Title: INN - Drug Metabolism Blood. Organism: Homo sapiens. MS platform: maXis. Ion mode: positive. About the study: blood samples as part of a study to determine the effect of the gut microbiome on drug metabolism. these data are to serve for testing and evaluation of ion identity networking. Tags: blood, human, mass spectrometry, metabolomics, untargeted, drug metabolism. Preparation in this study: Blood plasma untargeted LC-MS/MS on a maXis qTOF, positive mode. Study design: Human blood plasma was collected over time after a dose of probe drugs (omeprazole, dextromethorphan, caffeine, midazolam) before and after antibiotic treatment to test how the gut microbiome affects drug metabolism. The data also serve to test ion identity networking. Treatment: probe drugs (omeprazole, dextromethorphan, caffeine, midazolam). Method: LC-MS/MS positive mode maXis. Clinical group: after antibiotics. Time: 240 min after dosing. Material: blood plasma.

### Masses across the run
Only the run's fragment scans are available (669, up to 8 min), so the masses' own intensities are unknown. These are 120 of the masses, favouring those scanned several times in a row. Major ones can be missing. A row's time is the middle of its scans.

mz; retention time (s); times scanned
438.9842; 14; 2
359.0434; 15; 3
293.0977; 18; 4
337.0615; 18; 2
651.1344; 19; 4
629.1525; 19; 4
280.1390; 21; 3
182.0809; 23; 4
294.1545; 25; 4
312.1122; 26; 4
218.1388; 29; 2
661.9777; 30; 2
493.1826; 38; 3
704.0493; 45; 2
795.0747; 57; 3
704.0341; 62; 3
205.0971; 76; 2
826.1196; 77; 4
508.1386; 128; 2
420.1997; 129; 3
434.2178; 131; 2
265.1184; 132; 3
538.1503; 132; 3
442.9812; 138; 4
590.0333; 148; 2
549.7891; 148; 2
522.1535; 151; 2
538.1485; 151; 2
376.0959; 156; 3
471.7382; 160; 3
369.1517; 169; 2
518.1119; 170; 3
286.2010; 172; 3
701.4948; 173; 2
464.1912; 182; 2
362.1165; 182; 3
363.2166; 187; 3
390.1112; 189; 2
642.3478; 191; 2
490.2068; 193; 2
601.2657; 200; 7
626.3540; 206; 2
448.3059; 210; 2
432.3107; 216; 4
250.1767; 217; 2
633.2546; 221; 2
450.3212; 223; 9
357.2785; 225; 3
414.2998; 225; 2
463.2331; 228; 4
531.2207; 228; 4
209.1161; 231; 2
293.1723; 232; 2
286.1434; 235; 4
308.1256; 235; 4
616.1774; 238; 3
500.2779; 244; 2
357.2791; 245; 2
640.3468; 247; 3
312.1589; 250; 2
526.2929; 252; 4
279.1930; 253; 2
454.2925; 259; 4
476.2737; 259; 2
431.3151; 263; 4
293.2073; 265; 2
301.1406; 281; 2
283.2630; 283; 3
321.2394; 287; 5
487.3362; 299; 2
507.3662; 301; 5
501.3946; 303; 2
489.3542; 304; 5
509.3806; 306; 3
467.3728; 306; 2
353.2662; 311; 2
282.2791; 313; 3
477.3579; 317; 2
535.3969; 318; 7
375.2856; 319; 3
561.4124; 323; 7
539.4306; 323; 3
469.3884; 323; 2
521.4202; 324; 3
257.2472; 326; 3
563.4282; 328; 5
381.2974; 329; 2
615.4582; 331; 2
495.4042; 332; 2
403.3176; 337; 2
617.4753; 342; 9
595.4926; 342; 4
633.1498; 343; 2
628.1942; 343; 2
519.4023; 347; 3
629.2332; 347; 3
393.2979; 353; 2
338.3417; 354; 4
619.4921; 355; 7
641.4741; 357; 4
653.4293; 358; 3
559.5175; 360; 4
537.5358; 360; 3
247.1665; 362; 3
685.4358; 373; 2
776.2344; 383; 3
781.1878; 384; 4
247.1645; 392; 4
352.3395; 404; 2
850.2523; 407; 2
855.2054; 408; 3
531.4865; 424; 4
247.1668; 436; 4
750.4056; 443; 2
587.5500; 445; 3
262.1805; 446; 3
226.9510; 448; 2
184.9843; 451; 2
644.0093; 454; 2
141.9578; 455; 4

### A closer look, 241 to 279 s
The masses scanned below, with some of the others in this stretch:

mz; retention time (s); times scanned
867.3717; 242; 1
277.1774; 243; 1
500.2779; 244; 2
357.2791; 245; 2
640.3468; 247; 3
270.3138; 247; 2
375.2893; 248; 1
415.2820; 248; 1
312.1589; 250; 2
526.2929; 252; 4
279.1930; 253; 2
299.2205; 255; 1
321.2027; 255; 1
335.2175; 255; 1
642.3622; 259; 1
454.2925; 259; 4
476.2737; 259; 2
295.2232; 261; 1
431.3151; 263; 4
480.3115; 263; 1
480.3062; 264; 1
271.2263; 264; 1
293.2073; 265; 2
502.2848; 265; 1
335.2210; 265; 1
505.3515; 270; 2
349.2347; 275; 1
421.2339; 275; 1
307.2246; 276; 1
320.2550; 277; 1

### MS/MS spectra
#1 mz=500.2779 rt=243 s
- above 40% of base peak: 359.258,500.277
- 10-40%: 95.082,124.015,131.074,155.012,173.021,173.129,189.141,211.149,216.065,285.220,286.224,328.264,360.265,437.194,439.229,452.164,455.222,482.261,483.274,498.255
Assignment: Level 3: LPE 20:5 | C25H42NO7P | [M+H]+. The chain is known only by its carbons and double bonds.

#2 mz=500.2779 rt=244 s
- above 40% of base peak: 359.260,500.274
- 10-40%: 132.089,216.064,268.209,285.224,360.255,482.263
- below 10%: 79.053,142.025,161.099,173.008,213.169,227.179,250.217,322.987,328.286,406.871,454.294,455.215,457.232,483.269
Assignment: A weak lead: LPE 20:5, C25H42NO7P, [M+H]+.

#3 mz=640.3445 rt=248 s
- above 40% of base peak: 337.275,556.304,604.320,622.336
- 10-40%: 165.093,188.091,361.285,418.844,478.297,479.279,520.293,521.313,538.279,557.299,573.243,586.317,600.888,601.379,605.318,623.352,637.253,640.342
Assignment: [2M+NH4]+ of C19H21NO3; best candidate, uncertain: Piperettine, O=C(C=CC=CC=Cc1ccc2c(c1)OCO2)N1CCCCC1. This ion alone may not settle the call.

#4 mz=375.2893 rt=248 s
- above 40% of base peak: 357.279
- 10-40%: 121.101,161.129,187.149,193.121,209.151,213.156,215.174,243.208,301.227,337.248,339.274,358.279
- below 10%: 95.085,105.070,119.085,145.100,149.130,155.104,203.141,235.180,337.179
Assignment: The ion is C24H39O3+. Class: Steroids and steroid derivatives.

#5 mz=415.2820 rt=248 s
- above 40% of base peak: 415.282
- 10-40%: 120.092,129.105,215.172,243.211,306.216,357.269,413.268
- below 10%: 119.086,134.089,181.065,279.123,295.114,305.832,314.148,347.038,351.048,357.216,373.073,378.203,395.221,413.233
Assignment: Best ion formula, uncertain: C24H40NaO4+. This scan alone may not settle the call.

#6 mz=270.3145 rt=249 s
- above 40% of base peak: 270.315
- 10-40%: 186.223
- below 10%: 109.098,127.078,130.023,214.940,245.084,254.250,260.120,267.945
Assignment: Best ion formula, uncertain: C18H40N+.

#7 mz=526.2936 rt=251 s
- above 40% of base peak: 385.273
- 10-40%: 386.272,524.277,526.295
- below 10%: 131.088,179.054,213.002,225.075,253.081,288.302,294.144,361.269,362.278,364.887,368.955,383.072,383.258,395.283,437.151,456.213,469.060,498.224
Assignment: Level 3: LPE 22:6 | C27H44NO7P | [M+H]+.

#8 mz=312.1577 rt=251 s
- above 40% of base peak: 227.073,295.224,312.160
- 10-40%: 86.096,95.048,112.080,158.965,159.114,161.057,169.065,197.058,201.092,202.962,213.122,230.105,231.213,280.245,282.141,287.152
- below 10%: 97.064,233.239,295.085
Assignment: The ion is C19H22NO3+. This scan alone may not settle the call.

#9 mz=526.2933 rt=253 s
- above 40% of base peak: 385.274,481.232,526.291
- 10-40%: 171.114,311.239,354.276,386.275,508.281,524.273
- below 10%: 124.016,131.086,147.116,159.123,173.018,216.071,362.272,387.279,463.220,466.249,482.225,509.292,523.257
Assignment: [M+H]+ of LPE 22:6, C27H44NO7P (rule-based lipid annotation). Double-bond position and branching are not determined.

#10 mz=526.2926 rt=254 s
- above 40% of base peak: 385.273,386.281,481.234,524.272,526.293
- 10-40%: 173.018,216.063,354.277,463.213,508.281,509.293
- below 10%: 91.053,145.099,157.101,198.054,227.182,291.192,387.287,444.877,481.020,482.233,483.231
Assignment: Fragments are those of a lysophosphatidylethanolamine. Mass fits LPE 22:6, C27H44NO7P, as [M+H]+.

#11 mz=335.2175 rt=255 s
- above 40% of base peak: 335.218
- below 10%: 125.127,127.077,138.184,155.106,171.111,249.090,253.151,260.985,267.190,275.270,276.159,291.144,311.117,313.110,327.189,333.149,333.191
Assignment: Best ion formula, uncertain: C18H32NaO4+. This scan alone may not settle the call.

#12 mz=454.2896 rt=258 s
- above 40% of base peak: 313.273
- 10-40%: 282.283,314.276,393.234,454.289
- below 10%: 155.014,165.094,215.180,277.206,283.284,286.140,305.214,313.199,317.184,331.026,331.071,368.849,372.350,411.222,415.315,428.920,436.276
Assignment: Tentative: LPE 16:0 (C21H44NO7P, [M+H]+). Compound class: lysophosphatidylethanolamine.

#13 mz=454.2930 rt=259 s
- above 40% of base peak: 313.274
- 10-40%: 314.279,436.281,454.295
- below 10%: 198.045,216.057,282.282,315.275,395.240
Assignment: [M+H]+ of LPE 16:0, C21H44NO7P (rule-based lipid annotation).

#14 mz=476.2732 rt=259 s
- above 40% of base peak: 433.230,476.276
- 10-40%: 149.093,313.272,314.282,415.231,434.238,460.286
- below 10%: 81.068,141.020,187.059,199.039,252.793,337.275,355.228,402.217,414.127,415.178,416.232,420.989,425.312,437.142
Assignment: Comes out with scan 13, and together they fit one molecule, C21H44NO7P, as [M+H]+ there and [M+Na]+ here. A weak lead: LPE 16:0, C21H44NO7P, [M+Na]+. This scan alone may not settle the call.

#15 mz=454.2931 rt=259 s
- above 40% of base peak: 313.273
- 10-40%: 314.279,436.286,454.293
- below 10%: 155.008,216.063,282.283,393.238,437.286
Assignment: lysophosphatidylethanolamine; LPE 16:0; C21H44NO7P; [M+H]+.

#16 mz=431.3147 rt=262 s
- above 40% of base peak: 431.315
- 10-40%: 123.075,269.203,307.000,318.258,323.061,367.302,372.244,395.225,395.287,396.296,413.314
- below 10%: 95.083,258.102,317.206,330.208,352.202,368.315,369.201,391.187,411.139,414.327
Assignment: The ion is C27H43O4+. This scan alone may not settle the call.

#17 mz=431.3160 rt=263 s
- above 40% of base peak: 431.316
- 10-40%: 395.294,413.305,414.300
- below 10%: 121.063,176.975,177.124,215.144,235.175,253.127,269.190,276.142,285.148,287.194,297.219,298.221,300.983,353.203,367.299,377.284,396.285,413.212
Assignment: The ion is C27H43O4+.

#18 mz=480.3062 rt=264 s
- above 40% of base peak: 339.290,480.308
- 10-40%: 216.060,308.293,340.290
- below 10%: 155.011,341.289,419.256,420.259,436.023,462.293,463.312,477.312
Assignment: lysophosphatidylethanolamine; LPE 18:1; C23H46NO7P; [M+H]+.

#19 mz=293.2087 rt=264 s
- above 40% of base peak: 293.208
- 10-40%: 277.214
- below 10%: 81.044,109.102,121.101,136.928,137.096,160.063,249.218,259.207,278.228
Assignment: Best ion formula, uncertain: C16H30NaO3+. This ion alone may not settle the call.

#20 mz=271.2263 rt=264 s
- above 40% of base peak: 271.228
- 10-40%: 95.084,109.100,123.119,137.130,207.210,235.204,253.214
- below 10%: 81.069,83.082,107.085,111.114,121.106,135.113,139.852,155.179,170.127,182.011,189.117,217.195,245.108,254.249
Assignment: Best ion formula, uncertain: C16H31O3+.

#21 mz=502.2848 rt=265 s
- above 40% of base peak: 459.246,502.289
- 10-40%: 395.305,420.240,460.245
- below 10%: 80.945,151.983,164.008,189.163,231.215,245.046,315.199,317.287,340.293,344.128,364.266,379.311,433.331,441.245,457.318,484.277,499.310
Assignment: Appears at about the same time as scan 18, and together they fit one molecule, C23H46NO7P, as [M+H]+ there and [M+Na]+ here. That would make the ion C23H46NNaO7P+.

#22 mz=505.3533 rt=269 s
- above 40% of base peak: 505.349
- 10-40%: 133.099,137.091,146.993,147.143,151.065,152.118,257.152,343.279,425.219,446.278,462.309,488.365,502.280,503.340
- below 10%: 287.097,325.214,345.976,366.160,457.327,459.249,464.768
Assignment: Best ion formula, uncertain: C30H49O6+. This scan alone may not settle the call.

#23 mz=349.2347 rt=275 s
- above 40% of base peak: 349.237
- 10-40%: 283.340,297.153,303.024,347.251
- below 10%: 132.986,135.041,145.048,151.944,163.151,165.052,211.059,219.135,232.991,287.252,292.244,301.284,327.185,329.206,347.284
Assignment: The ion is C19H34NaO4+. This ion alone may not settle the call.

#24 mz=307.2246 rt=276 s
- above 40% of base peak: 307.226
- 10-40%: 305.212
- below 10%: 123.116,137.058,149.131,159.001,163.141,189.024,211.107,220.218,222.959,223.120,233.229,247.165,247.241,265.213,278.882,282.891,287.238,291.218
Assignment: Formula candidates: C19H31O3+, score 0.13. Precursor loses C2H2O to 265.213.

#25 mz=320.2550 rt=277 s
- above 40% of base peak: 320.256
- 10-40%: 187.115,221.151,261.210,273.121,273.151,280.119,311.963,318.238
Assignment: Best ion formula, uncertain: C20H34NO2+. This scan alone may not settle the call.

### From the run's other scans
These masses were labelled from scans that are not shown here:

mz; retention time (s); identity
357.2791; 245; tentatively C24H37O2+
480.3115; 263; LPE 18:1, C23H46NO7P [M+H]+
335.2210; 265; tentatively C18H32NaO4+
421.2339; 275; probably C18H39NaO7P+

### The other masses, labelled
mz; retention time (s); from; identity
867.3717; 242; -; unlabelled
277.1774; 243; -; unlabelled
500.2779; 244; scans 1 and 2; LPE 20:5, C25H42NO7P [M+H]+
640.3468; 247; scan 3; tentatively Piperettine, C19H21NO3 [2M+NH4]+
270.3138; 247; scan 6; tentatively C18H40N+
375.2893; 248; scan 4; C24H39O3+
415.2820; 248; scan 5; tentatively C24H40NaO4+
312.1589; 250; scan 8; probably C19H22NO3+
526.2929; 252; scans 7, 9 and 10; LPE 22:6, C27H44NO7P [M+H]+
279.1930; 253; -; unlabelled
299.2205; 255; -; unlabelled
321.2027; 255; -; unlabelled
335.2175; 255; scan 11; tentatively C18H32NaO4+
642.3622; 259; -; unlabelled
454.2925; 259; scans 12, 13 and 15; LPE 16:0, C21H44NO7P [M+H]+
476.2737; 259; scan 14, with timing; probably [M+Na]+ of the molecule that gives 454.2925 (LPE 16:0)
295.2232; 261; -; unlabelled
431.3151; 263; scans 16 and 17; probably C27H43O4+
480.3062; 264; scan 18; LPE 18:1, C23H46NO7P [M+H]+
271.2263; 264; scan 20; tentatively C16H31O3+
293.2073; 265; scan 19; tentatively C16H30NaO3+
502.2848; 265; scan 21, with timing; probably [M+Na]+ of the molecule that gives 480.3062 (LPE 18:1)
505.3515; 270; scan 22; tentatively C30H49O6+
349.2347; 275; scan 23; probably C19H34NaO4+
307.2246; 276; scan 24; unlabelled
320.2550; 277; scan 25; tentatively C20H34NO2+

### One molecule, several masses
- At 259 s, 2 masses probably come from one molecule, LPE 16:0 (C21H44NO7P): 454.2925 [M+H]+ and 476.2737 [M+Na]+.
- At 264 s, 2 masses probably come from one molecule, LPE 18:1 (C23H46NO7P): 480.3062 [M+H]+ and 502.2848 [M+Na]+.